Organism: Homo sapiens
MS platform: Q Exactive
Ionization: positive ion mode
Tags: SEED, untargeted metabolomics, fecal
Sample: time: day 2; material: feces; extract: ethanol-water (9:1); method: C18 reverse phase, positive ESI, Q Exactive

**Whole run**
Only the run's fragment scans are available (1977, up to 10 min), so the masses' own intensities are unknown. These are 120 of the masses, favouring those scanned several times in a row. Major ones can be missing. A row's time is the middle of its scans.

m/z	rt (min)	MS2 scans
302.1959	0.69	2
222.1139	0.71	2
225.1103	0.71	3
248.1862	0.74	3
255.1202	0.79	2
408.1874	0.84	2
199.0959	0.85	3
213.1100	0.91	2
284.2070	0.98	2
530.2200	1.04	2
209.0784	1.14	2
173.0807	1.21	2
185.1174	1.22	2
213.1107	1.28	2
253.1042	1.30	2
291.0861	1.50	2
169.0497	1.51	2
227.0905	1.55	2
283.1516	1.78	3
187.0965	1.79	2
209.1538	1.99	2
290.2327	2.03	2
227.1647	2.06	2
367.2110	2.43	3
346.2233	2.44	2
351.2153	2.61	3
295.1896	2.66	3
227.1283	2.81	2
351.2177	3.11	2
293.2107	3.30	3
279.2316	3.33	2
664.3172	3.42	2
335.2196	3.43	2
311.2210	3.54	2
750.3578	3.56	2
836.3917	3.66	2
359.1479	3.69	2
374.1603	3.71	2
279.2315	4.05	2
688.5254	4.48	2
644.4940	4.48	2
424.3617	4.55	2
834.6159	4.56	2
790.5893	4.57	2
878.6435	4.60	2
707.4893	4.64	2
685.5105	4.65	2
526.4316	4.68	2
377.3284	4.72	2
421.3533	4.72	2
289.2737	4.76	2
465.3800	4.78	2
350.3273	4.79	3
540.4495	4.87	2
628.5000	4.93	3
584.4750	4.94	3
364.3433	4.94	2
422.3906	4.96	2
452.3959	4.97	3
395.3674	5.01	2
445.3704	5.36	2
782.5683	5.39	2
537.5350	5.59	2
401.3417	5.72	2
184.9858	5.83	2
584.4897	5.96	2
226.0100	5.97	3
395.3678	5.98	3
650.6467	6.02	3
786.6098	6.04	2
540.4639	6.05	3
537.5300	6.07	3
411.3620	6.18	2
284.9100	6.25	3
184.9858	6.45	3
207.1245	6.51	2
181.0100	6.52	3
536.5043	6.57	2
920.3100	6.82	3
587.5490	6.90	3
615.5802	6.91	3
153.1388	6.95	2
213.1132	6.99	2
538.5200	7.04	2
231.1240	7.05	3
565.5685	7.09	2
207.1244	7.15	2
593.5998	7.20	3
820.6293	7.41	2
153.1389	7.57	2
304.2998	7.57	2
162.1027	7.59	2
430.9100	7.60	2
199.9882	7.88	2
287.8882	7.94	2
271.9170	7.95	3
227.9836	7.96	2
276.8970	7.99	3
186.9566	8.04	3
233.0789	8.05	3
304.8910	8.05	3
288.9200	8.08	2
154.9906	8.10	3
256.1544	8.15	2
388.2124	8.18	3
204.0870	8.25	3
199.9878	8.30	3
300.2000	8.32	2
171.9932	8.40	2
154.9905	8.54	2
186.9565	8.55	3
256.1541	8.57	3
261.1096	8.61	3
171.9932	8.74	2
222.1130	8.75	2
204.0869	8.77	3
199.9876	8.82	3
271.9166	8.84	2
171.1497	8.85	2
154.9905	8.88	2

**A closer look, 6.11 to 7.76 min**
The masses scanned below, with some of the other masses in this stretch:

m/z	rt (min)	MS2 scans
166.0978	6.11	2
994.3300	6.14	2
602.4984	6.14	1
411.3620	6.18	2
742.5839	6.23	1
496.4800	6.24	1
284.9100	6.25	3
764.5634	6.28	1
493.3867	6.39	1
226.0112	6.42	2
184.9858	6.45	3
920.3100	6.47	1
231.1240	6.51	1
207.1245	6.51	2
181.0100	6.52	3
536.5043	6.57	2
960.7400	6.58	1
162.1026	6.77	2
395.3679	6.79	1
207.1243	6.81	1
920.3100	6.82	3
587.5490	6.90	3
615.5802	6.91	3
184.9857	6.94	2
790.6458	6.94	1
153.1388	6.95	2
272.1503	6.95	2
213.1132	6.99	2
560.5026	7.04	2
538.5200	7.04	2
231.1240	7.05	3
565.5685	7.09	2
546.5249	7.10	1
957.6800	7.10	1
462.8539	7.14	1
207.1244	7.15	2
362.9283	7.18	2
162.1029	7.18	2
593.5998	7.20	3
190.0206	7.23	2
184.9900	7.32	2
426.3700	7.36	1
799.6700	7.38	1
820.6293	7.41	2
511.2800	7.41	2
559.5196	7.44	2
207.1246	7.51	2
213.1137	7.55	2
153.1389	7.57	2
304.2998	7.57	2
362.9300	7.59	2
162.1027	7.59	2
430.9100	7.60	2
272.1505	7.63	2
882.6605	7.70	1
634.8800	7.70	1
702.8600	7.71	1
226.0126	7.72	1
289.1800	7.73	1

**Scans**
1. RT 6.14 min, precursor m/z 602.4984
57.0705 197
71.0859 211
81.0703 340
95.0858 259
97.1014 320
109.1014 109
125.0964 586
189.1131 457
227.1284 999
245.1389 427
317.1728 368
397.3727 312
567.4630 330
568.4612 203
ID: The ion is C34H68NO7+.
Peak assignments: 57.0705 C4H9+ | 71.0859 C5H11+ | 81.0703 C6H9+ | 95.0858 C7H11+ | 97.1014 C7H13+ | 109.1014 C8H13+ | 125.0964 C8H13O+ | 189.1131 C9H17O4+ | 227.1284 C12H19O4+ | 245.1389 C12H21O5+ | 567.4630 C34H63O6+ | 568.4612 C33H62NO6+

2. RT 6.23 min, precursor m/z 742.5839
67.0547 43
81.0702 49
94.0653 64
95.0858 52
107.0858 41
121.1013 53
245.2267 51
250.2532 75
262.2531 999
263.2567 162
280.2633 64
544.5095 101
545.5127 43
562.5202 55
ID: Lipid HexCer 36:2;O3 (C42H79NO9, [M+H]+); chains and positions are not fixed.
Peak assignments: 67.0547 C5H7+ | 81.0702 C6H9+ | 94.0653 C6H8N+ | 95.0858 C7H11+ | 107.0858 C8H11+ | 121.1013 C9H13+ | 245.2267 C18H29+ | 250.2532 C17H32N+ | 262.2531 C18H32N+ | 280.2633 C18H34NO+ | 544.5095 C36H66NO2+ | 562.5202 C36H68NO3+

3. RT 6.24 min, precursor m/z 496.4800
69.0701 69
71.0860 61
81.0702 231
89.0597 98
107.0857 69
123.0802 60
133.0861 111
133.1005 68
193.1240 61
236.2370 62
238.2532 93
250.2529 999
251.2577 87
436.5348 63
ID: Small ions: 107.0857 C8H11+, 89.0597 C4H9O2+, 81.0702 C6H9+, 71.0860 C5H11+, 69.0701 C5H9+.

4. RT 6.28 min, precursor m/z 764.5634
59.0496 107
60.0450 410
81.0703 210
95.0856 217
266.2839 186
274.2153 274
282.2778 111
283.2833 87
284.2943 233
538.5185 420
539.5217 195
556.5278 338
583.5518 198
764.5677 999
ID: Comes out with scan 2, and the two masses fit one molecule, C42H79NO9, as [M+H]+ there and [M+Na]+ here. Probably HexCer 36:2;O3, C42H79NO9, as [M+Na]+. Another ion of the same compound would help confirm this.
Peak assignments: 59.0496 C3H7O+ | 60.0450 C2H6NO+ | 81.0703 C6H9+ | 95.0856 C7H11+ | 266.2839 C18H36N+ | 282.2778 C18H36NO+ | 284.2943 C18H38NO+ | 538.5185 C34H68NO3+ | 556.5278 C34H70NO4+ | 764.5677 C42H79NNaO9+ (precursor)

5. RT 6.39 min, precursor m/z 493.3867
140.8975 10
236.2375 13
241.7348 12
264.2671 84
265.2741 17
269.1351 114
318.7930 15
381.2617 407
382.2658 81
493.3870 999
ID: C28H54NaO5+; most likely C28H54O5 as [M+Na]+. No structure assigned. Another ion of the same compound would help confirm this.
Peak assignments: 269.1351 C12H22NaO5+ | 381.2617 C20H38NaO5+ | 493.3870 C28H54NaO5+ (precursor)

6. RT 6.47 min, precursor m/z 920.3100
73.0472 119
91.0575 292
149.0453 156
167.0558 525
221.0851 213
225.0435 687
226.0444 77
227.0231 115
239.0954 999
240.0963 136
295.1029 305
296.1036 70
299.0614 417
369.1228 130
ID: Reads as siloxane background ion.

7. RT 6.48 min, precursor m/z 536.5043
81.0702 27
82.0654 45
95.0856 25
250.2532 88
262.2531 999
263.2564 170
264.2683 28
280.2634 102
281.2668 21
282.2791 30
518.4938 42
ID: A weak lead: Cer 34:2;O2, C34H65NO3, [M+H]+.
Peak assignments: 82.0654 C5H8N+ | 250.2532 C17H32N+ | 262.2531 C18H32N+ | 280.2634 C18H34NO+ | 518.4938 C34H64NO2+

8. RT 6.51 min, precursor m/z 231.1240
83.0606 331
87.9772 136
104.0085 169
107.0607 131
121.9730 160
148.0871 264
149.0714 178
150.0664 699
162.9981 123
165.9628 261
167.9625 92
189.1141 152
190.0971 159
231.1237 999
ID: C12H15N4O+; most likely C12H14N4O as [M+H]+. No structure assigned. This scan alone may not settle the call.
Peak assignments: 83.0606 C4H7N2+ | 107.0607 C6H7N2+ | 148.0871 C8H10N3+ | 149.0714 C8H9N2O+ | 150.0664 C7H8N3O+ | 189.1141 C10H13N4+ | 190.0971 C10H12N3O+ | 231.1237 C12H15N4O+ (precursor)

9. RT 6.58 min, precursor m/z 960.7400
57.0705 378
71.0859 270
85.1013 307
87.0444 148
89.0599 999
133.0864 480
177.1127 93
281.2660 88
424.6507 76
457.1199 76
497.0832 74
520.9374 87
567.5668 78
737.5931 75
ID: Small ions: 89.0599 C4H9O2+, 87.0444 C4H7O2+, 85.1013 C6H13+, 71.0859 C5H11+, 57.0705 C4H9+.

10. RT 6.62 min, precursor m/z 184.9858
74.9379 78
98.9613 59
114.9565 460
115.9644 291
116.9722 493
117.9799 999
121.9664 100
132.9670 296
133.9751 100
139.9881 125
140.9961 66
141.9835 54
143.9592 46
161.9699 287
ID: Reads as inorganic or metal-containing ion.

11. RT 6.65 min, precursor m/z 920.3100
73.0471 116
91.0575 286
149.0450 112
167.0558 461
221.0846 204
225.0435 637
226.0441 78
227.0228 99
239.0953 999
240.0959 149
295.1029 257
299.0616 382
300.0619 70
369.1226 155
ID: Reads as siloxane background ion.

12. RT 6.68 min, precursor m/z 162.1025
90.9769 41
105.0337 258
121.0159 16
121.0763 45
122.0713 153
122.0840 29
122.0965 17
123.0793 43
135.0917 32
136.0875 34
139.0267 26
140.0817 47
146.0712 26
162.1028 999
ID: C9H12N3+; most likely C9H11N3 as [M+H]+. No structure assigned.

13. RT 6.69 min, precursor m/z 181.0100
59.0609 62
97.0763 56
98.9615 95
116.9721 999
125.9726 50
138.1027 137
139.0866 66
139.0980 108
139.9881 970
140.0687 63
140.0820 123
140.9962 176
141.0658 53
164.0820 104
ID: Unassigned.

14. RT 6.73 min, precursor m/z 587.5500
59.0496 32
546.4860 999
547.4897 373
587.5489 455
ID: The ion is C36H72N2NaO2+. Another ion of the same compound would help confirm this. Some main peaks are unassigned, so the spectrum may be mixed.

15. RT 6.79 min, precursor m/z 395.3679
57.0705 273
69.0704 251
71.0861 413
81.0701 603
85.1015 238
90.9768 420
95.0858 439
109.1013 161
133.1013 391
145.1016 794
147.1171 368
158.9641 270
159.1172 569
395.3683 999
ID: C29H47+; most likely C29H50O2 as [M+H-2H2O]+. No structure assigned. Class: Steroids and steroid derivatives.
Peak assignments: 57.0705 C4H9+ | 69.0704 C5H9+ | 71.0861 C5H11+ | 81.0701 C6H9+ | 85.1015 C6H13+ | 95.0858 C7H11+ | 109.1013 C8H13+ | 133.1013 C10H13+ | 145.1016 C11H13+ | 147.1171 C11H15+ | 159.1172 C12H15+ | 395.3683 C29H47+ (precursor)

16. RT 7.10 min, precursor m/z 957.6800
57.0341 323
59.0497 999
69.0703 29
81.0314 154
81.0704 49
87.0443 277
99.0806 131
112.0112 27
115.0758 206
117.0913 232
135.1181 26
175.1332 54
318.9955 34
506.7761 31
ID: Small ions: 87.0443 C4H7O2+, 59.0497 C3H7O+, 57.0341 C3H5O+.

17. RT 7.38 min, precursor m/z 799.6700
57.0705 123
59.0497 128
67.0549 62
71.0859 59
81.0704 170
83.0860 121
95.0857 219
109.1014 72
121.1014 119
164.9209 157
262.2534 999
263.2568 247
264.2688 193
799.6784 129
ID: Tentative composition C46H92N2O6P+.
Peak assignments: 57.0705 C4H9+ | 59.0497 C3H7O+ | 67.0549 C5H7+ | 71.0859 C5H11+ | 81.0704 C6H9+ | 83.0860 C6H11+ | 95.0857 C7H11+ | 109.1014 C8H13+ | 121.1014 C9H13+ | 262.2534 C18H32N+ | 264.2688 C18H34N+ | 799.6784 C46H92N2O6P+ (precursor)

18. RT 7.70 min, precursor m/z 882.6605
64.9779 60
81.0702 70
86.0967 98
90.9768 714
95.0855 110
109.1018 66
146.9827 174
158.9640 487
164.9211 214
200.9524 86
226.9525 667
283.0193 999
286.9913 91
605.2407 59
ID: Small ions: 109.1018 C8H13+, 95.0855 C7H11+, 86.0967 C5H12N+, 81.0702 C6H9+.

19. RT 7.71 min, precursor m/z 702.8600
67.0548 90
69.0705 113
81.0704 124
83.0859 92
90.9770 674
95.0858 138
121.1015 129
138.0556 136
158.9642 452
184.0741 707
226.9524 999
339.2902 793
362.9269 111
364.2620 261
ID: Small ions: 138.0556 C7H8NO2+, 121.1015 C9H13+, 95.0858 C7H11+, 83.0859 C6H11+, 81.0704 C6H9+, 69.0705 C5H9+, 67.0548 C5H7+.

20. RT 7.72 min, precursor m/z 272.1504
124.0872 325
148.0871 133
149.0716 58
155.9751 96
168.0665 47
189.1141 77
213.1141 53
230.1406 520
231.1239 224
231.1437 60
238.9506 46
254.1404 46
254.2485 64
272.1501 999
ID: Tentative composition C14H18N5O+.
Peak assignments: 124.0872 C6H10N3+ | 148.0871 C8H10N3+ | 149.0716 C8H9N2O+ | 189.1141 C10H13N4+ | 213.1141 C12H13N4+ | 230.1406 C12H16N5+ | 231.1239 C12H15N4O+ | 254.1404 C14H16N5+ | 272.1501 C14H18N5O+ (precursor)

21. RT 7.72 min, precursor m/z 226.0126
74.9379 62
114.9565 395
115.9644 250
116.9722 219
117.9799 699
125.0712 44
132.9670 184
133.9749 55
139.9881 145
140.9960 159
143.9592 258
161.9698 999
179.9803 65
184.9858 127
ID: Reads as inorganic or metal-containing ion.

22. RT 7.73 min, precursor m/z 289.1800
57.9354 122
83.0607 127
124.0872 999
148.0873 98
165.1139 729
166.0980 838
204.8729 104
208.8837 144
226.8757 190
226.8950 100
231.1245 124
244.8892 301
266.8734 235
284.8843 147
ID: Tentative composition C18H25O3+. This spectrum alone may not be enough to confirm it. Some main peaks are unassigned, so the spectrum may be mixed.

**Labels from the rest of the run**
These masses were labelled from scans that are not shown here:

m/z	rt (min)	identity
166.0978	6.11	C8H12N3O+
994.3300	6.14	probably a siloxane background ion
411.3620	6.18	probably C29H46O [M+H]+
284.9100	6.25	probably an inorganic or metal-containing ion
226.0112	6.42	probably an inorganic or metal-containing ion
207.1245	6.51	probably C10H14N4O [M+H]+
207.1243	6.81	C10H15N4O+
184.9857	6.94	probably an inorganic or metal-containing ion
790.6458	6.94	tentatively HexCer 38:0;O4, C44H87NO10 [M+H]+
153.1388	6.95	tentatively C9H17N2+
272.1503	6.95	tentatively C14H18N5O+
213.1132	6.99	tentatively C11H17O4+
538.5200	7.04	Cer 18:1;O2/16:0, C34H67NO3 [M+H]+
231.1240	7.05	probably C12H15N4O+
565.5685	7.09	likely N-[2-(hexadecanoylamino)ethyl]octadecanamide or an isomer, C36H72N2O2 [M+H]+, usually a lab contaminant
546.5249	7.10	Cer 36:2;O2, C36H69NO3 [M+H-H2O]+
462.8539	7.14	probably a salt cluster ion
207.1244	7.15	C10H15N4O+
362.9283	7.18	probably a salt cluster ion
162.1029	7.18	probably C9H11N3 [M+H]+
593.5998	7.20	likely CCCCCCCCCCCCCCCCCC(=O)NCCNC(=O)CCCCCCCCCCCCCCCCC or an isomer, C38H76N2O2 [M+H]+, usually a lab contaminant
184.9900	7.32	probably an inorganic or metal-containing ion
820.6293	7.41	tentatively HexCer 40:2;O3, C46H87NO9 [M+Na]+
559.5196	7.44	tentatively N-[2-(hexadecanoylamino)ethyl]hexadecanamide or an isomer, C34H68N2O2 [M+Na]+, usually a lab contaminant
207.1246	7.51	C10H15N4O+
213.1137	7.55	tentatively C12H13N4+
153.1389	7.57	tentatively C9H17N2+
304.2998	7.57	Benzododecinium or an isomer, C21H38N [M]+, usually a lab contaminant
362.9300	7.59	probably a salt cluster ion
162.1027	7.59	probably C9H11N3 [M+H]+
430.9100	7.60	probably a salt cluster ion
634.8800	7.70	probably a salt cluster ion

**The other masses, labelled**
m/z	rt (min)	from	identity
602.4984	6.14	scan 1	C34H68NO7+
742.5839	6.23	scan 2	HexCer 36:2;O3, C42H79NO9 [M+H]+
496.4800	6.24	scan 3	no label
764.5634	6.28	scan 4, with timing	probably [M+Na]+ of the molecule that gives 742.5839 (HexCer 36:2;O3)
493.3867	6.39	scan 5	probably C28H54O5 [M+Na]+
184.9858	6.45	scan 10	probably an inorganic or metal-containing ion
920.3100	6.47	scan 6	probably a siloxane background ion
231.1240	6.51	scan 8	probably C12H14N4O [M+H]+
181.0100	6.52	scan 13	no label
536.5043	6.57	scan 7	tentatively Cer 34:2;O2, C34H65NO3 [M+H]+
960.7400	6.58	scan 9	no label
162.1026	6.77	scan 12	probably C9H11N3 [M+H]+
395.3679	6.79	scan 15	probably C29H50O2 [M+H-2H2O]+
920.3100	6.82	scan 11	probably a siloxane background ion
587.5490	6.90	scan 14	probably C36H72N2NaO2+ (the spectrum may be mixed)
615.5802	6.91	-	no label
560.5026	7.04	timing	probably [M+Na]+ of the molecule that gives 538.5200 (Cer 18:1;O2/16:0)
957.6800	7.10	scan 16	no label
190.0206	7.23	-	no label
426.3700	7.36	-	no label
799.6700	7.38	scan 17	tentatively C46H92N2O6P+
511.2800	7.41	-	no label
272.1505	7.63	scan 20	tentatively C14H18N5O+
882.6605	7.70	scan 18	no label
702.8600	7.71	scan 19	no label
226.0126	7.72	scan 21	probably an inorganic or metal-containing ion
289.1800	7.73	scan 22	tentatively C18H25O3+ (the spectrum may be mixed)

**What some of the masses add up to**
- At 6.23 min, 2 masses probably come from one molecule, HexCer 36:2;O3 (C42H79NO9): 742.5839 [M+H]+ and 764.5634 [M+Na]+.
- At 7.04 min, 2 masses probably come from one molecule, Cer 18:1;O2/16:0 (C34H67NO3): 538.5200 [M+H]+ and 560.5026 [M+Na]+.